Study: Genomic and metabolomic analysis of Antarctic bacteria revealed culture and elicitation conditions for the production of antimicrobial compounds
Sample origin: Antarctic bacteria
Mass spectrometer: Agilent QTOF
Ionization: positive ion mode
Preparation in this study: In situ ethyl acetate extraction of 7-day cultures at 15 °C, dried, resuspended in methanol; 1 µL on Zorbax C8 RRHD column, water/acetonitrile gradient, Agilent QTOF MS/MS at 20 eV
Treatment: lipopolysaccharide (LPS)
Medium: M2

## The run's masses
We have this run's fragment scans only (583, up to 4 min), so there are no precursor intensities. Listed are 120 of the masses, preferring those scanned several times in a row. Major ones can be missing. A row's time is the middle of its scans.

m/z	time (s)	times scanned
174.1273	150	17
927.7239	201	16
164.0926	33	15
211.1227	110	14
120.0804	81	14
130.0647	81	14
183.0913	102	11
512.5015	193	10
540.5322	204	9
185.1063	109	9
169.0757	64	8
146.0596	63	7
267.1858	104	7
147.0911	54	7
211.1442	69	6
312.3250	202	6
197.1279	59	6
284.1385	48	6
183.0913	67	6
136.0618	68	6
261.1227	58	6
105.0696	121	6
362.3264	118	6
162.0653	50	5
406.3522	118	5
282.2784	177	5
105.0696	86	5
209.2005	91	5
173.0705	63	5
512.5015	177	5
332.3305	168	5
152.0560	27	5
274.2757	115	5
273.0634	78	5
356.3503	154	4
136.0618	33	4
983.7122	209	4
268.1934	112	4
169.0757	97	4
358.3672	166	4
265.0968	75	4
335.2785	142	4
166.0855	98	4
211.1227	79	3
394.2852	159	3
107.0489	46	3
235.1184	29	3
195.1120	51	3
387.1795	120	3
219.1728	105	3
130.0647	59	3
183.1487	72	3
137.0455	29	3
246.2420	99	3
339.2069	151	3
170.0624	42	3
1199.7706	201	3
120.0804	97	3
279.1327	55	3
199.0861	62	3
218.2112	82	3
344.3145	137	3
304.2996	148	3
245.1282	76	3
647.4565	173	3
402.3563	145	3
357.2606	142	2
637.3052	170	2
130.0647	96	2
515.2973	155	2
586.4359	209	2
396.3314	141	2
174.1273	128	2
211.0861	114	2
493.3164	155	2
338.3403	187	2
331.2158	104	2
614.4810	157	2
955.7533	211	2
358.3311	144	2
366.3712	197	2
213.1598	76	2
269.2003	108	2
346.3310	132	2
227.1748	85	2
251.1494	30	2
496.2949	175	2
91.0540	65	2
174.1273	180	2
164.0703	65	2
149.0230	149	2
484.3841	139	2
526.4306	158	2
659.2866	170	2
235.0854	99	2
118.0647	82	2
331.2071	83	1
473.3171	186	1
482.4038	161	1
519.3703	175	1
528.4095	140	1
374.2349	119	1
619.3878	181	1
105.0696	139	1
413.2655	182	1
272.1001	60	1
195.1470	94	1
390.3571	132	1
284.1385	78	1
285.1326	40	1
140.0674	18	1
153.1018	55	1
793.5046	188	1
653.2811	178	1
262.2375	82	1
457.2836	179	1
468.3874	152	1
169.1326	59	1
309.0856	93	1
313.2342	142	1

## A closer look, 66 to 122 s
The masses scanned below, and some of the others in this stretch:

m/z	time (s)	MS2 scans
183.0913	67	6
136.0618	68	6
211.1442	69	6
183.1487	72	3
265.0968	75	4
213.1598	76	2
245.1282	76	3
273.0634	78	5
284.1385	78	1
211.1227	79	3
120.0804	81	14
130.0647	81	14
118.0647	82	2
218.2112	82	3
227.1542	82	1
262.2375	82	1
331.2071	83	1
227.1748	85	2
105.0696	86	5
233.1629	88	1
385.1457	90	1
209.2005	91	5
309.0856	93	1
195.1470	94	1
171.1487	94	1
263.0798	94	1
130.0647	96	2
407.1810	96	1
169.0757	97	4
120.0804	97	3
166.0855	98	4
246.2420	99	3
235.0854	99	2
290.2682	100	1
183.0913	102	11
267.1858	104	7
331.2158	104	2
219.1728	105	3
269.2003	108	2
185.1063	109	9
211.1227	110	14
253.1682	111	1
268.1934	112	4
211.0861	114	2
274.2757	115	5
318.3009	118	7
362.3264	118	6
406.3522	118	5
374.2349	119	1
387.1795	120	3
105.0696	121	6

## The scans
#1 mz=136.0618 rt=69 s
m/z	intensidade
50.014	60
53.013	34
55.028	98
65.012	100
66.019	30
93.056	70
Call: Composition C5H6N5+; not identified further. Confidence 0.99.
Peaks: 65.012 C3HN2+ loss of C2H5N3; 55.028 C2H3N2+ loss of C3H3N3; 53.013 C2HN2+ loss of C3H5N3

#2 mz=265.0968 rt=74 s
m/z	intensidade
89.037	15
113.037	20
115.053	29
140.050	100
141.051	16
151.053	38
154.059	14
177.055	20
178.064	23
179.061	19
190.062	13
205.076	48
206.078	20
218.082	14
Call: Ion C16H13N2O2+, likely [M+H]+ of C16H12N2O2; structure open. Confidence 0.97.
Candidates for C16H12N2O2 [M+H]+, with the chance of each: Perlolyrine, OCc1ccc(-c2nccc3c2[nH]c2ccccc23)o1 0.22; 2-(1H-indolizino[8,7-b]indol-2-yl)acetic acid, O=C(O)CC1=Cn2ccc3c4ccccc4nc-3c2C1 0.07; [2-(9H-pyrido[3,4-b]indol-1-yl)furan-3-yl]methanol, OCc1ccoc1-c1nccc2c1[nH]c1ccccc12 0.03; other 0.68
Peaks: 205.076 C14H9N2+ loss of C2H4O2; 179.061 C12H7N2+ loss of C4H6O2; 178.064 C13H8N+ loss of C3H5NO2; 151.053 C12H7+ loss of C4H6N2O2; 140.050 C10H6N+ loss of C6H7NO2; 115.053 C9H7+ loss of C7H6N2O2; 113.037 C9H5+ loss of C7H8N2O2; 89.037 C7H5+ loss of C9H8N2O2

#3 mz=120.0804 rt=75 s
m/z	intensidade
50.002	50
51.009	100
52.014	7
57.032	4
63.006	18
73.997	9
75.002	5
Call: Composition C8H10N+; not identified further. Confidence 0.99.
Peaks: 50.002 C3N+ loss of C5H10

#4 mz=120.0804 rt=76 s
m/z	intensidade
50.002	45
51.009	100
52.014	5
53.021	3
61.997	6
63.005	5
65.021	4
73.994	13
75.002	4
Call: Composition C8H10N+; not identified further. Confidence 0.99.
Peaks: 50.002 C3N+ loss of C5H10

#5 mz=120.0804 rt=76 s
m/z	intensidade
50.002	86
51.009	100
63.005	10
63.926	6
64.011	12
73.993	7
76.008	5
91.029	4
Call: Composition C8H10N+; not identified further. Confidence 0.99.
Peaks: 50.002 C3N+ loss of C5H10

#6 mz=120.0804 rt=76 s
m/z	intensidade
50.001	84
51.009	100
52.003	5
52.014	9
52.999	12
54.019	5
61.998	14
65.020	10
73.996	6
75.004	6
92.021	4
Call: Composition C8H10N+; not identified further. Confidence 0.99.
Peaks: 50.001 C3N+ loss of C5H10

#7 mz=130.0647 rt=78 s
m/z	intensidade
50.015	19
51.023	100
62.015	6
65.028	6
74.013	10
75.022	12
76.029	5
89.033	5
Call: [M+H]+ of C9H7N. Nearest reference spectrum Quinoline, c1ccc2ncccc2c1; the fit is partial, so an isomer is as likely. Belongs to Quinolines and derivatives.
Peaks: 51.023 C4H3+ loss of C5H5N

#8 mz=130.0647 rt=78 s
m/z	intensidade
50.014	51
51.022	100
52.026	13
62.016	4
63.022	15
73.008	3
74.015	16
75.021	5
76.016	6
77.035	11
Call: [M+H]+, C9H7N, c1ccc2ncccc2c1, Quinoline [level 2]. Class: Quinolines and derivatives.
Peaks: 63.022 C5H3+ loss of C4H5N; 51.022 C4H3+ loss of C5H5N

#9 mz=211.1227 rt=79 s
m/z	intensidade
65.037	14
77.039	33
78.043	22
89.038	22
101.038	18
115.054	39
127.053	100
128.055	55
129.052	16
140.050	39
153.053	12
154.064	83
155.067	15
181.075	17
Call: Ion C14H15N2+, likely [M+H]+ of C14H14N2; structure open. Confidence 0.95.
Candidates for C14H14N2 [M+H]+, with the chance of each: 1-propyl-9H-pyrido[3,4-b]indole, CCCc1nccc2c1[nH]c1ccccc12 0.41; other 0.59
Peaks: 181.075 C12H9N2+ loss of C2H6; 154.064 C11H8N+ loss of C3H7N; 140.050 C10H6N+ loss of C4H9N; 127.053 C10H7+ loss of C4H8N2; 115.054 C9H7+ loss of C5H8N2; 101.038 C8H5+ loss of C6H10N2; 89.038 C7H5+ loss of C7H10N2; 77.039 C6H5+ loss of C8H10N2; 65.037 C5H5+ loss of C9H10N2

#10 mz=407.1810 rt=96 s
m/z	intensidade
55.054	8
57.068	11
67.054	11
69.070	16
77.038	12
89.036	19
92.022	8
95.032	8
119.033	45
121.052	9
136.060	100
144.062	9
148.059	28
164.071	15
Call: Low-mass fragments fit 69.070 C5H9+, 67.054 C5H7+, 57.068 C4H9+, 55.054 C4H7+.

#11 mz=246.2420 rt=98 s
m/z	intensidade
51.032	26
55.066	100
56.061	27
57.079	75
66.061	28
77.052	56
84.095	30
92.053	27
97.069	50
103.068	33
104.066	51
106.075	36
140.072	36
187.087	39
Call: Best ion formula, uncertain: C14H32NO2+. A better scan would help confirm this. Some main peaks are unassigned, so the spectrum may be mixed.

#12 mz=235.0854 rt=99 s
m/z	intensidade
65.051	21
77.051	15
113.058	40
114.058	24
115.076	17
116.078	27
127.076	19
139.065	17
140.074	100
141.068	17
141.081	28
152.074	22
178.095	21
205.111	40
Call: Composition C15H11N2O+; not identified further. A better scan would help confirm this. Some main peaks are unassigned, so the spectrum may be mixed.

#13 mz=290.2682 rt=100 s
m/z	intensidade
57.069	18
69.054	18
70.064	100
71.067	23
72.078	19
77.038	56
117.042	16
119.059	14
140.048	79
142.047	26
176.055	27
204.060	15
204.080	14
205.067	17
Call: Best ion formula, uncertain: C16H36NO3+. A better scan would help confirm this.

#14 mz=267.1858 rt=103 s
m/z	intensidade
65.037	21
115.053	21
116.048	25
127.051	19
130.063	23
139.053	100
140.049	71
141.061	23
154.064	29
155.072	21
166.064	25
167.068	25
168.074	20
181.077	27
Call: Likely calcium adduct ion: CaC14H29NO+. Confidence 0.55.

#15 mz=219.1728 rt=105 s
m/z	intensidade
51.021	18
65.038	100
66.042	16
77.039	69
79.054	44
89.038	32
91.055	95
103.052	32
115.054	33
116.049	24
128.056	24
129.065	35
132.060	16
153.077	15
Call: Ion C15H23O+, likely [M+H]+ of C15H22O; structure open. A better scan would help confirm this. Confidence 0.75.
Peaks: 115.054 C9H7+; 91.055 C7H7+ loss of C8H16O; 89.038 C7H5+ loss of C8H18O; 79.054 C6H7+ loss of C9H16O; 77.039 C6H5+ loss of C9H18O; 65.038 C5H5+ loss of C10H18O

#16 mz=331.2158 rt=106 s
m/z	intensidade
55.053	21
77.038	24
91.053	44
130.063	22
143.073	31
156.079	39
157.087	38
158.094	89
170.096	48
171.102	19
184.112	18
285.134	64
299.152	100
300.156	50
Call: Best ion formula, uncertain: C23H27N2+. Confidence 0.88.
Peaks: 184.112 C13H14N+ loss of C10H13N; 170.096 C12H12N+ loss of C11H15N; 158.094 C11H12N+ loss of C12H15N; 156.079 C11H10N+ loss of C12H17N; 91.053 C7H7+; 77.038 C6H5+; 55.053 C4H7+

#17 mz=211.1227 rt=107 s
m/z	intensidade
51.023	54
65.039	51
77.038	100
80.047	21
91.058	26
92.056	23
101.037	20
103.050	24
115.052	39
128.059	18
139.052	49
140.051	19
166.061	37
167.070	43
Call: Composition C14H15N2+; not identified further. A better scan would help confirm this. Some main peaks are unassigned, so the spectrum may be mixed.

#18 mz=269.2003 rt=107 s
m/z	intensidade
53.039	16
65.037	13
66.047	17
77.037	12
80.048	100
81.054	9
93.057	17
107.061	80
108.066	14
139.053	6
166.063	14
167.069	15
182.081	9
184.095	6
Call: Likely 6PPD, CC(C)CC(C)Nc1ccc(Nc2ccccc2)cc1 (C18H24N2, [M+H]+). Confidence 0.88. Class: Organonitrogen compounds.
Candidates for C18H24N2 [M+H]+, with the chance of each: 6PPD, CC(C)CC(C)Nc1ccc(Nc2ccccc2)cc1 0.88; 4-N-hexan-2-yl-1-N-phenylbenzene-1,4-diamine, CCCCC(C)Nc1ccc(Nc2ccccc2)cc1 0.04; other 0.08
Peaks: 139.053 C11H7+ loss of C7H18N2; 107.061 C6H7N2+ loss of C12H18; 80.048 C5H6N+ loss of C13H19N; 65.037 C5H5+; 53.039 C4H5+

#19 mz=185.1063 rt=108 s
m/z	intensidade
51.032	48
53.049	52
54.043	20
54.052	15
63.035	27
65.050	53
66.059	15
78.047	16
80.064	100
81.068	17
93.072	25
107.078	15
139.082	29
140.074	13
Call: Composition C12H13N2+; not identified further. A better scan would help confirm this. Some main peaks are unassigned, so the spectrum may be mixed.

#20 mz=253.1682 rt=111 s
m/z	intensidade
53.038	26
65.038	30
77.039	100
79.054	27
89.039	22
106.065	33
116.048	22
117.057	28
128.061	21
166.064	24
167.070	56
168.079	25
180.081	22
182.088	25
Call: Ion C17H21N2+, likely [M+H]+ of C17H20N2; structure open. Confidence 0.79.
Peaks: 180.081 C13H10N+ loss of C4H11N; 168.079 C12H10N+ loss of C5H11N; 166.064 C12H8N+ loss of C5H13N; 116.048 C8H6N+ loss of C9H15N; 106.065 C7H8N+ loss of C10H13N; 89.039 C7H5+ loss of C10H16N2; 79.054 C6H7+ loss of C11H14N2; 77.039 C6H5+ loss of C11H16N2; 65.038 C5H5+ loss of C12H16N2; 53.038 C4H5+

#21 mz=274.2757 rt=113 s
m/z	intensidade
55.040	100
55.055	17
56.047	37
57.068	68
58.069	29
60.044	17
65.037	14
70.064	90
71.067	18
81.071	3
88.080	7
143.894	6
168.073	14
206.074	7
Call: Best ion formula, uncertain: C16H36NO2+. A better scan would help confirm this. Confidence 0.78.
Candidates, with the chance of each: Lauryldiethanolamine, CCCCCCCCCCCCN(CCO)CCO as [M+H]+ 0.23; Ethyl myristate, CCCCCCCCCCCCCC(=O)OCC as [M+NH4]+ 0.04; other 0.73
Peaks: 70.064 C4H8N+; 60.044 C2H6NO+; 55.055 C4H7+

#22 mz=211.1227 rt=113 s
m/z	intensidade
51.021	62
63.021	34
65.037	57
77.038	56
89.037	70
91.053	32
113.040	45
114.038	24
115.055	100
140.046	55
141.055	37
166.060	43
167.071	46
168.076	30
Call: Best ion formula, uncertain: C14H15N2+. Confidence 0.58.
Peaks: 115.055 C9H7+ loss of C5H8N2; 91.053 C7H7+ loss of C7H8N2; 89.037 C7H5+ loss of C7H10N2; 77.038 C6H5+ loss of C8H10N2; 65.037 C5H5+ loss of C9H10N2; 51.021 C4H3+ loss of C10H12N2

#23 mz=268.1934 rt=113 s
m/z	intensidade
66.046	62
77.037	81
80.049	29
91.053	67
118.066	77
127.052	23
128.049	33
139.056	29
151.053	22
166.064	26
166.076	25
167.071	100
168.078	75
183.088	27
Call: No confident match or formula.

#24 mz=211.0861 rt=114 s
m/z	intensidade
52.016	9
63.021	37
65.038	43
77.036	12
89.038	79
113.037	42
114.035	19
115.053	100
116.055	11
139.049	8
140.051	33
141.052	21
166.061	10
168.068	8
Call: Ion C13H11N2O+, likely [M+H]+ of C13H10N2O; structure open. Confidence 0.85.
Peaks: 115.053 C9H7+ loss of C4H4N2O; 89.038 C7H5+ loss of C6H6N2O; 65.038 C5H5+ loss of C8H6N2O; 63.021 C5H3+ loss of C8H8N2O

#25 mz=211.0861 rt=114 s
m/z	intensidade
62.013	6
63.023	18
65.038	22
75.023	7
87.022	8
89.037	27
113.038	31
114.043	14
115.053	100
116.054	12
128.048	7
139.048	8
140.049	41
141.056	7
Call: Ion C13H11N2O+, likely [M+H]+ of C13H10N2O; structure open. Confidence 0.86.
Peaks: 140.049 C10H6N+ loss of C3H5NO; 128.048 C9H6N+ loss of C4H5NO; 115.053 C9H7+ loss of C4H4N2O; 113.038 C9H5+ loss of C4H6N2O; 89.037 C7H5+ loss of C6H6N2O; 65.038 C5H5+ loss of C8H6N2O; 63.023 C5H3+ loss of C8H8N2O

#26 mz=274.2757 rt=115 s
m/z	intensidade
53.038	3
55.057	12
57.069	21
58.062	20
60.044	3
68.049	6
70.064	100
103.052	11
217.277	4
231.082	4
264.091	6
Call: Best ion formula, uncertain: C16H36NO2+. A better scan would help confirm this. Confidence 0.79.
Candidates, with the chance of each: Lauryldiethanolamine, CCCCCCCCCCCCN(CCO)CCO as [M+H]+ 0.23; Ethyl myristate, CCCCCCCCCCCCCC(=O)OCC as [M+NH4]+ 0.04; other 0.73
Peaks: 70.064 C4H8N+; 68.049 C4H6N+; 57.069 C4H9+

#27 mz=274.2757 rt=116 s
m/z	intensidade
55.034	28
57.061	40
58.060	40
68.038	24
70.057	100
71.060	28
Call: Best ion formula, uncertain: C16H36NO2+. A better scan would help confirm this. Some main peaks are unassigned, so the spectrum may be mixed.

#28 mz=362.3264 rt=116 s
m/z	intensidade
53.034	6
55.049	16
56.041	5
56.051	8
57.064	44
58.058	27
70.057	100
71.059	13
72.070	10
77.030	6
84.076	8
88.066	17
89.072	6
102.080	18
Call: Composition C20H44NO4+; not identified further. A better scan would help confirm this. Some main peaks are unassigned, so the spectrum may be mixed.

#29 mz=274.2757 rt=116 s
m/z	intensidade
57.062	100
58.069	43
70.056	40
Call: Composition C16H36NO2+; not identified further. A better scan would help confirm this. Some main peaks are unassigned, so the spectrum may be mixed.

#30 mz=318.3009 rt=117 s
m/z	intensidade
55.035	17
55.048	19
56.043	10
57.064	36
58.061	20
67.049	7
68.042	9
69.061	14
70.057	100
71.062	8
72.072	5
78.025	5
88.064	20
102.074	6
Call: Best ion formula, uncertain: C18H40NO3+. A better scan would help confirm this. Some main peaks are unassigned, so the spectrum may be mixed.

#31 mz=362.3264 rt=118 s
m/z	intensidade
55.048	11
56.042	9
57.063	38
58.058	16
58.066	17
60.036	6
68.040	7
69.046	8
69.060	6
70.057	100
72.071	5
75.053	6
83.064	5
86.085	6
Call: Best ion formula, uncertain: C20H44NO4+. A better scan would help confirm this. Some main peaks are unassigned, so the spectrum may be mixed.

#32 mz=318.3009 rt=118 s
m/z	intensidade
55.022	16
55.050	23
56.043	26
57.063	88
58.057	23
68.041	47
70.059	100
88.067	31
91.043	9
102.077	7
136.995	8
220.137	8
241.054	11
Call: Best ion formula, uncertain: C18H40NO3+. A better scan would help confirm this. Some main peaks are unassigned, so the spectrum may be mixed.

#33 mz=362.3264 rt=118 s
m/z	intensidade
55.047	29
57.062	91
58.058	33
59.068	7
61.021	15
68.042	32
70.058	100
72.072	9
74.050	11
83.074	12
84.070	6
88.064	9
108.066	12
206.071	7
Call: Best ion formula, uncertain: C20H44NO4+. A better scan would help confirm this. Some main peaks are unassigned, so the spectrum may be mixed.

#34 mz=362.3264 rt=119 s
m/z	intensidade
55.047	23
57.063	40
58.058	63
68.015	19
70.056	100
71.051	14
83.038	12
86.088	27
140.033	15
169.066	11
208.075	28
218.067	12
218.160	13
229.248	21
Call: Composition C20H44NO4+; not identified further. A better scan would help confirm this. Some main peaks are unassigned, so the spectrum may be mixed.

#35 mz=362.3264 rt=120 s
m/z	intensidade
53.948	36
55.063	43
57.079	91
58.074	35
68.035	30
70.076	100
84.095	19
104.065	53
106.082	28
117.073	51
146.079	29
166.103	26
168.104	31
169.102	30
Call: Composition C20H44NO4+; not identified further. A better scan would help confirm this. Some main peaks are unassigned, so the spectrum may be mixed.

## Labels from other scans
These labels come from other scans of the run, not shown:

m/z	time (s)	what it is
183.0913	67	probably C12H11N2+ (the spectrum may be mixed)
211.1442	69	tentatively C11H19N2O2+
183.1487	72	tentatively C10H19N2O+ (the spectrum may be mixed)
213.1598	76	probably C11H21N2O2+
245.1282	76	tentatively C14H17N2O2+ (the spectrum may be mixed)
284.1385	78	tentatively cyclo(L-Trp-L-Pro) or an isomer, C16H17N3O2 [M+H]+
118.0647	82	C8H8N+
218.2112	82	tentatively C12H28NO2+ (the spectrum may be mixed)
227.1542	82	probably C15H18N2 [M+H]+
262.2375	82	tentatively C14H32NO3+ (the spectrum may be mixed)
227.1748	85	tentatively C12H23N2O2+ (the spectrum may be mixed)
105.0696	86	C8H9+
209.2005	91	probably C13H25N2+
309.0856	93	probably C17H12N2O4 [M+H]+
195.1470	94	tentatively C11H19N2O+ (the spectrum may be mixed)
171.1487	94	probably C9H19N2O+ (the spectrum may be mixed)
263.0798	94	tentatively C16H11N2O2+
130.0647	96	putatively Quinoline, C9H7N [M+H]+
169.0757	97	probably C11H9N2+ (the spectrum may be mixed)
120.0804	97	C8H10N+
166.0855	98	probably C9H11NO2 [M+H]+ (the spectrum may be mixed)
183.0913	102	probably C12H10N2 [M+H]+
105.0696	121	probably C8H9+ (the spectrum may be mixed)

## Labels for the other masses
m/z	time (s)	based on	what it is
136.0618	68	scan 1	C5H6N5+
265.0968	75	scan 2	probably C16H12N2O2 [M+H]+
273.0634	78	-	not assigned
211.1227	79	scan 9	probably C14H14N2 [M+H]+
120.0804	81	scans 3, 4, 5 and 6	C8H10N+
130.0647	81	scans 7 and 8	putatively Quinoline, C9H7N [M+H]+
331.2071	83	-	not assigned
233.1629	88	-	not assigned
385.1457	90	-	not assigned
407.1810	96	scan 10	not assigned
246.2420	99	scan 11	tentatively C14H32NO2+ (the spectrum may be mixed)
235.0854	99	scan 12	probably C15H11N2O+ (the spectrum may be mixed)
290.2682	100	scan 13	tentatively C16H36NO3+
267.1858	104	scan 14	probably a calcium adduct ion
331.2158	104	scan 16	tentatively C23H27N2+
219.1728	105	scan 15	probably C15H22O [M+H]+
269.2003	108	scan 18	likely 6PPD, C18H24N2 [M+H]+, usually a lab contaminant
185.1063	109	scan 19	probably C12H13N2+ (the spectrum may be mixed)
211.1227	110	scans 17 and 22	probably C14H15N2+ (the spectrum may be mixed)
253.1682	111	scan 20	probably C17H20N2 [M+H]+
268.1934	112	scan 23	not assigned
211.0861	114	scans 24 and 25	probably C13H10N2O [M+H]+
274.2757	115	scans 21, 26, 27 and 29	tentatively C16H36NO2+
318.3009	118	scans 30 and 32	tentatively C18H40NO3+ (the spectrum may be mixed)
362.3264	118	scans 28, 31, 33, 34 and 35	probably C20H44NO4+ (the spectrum may be mixed)
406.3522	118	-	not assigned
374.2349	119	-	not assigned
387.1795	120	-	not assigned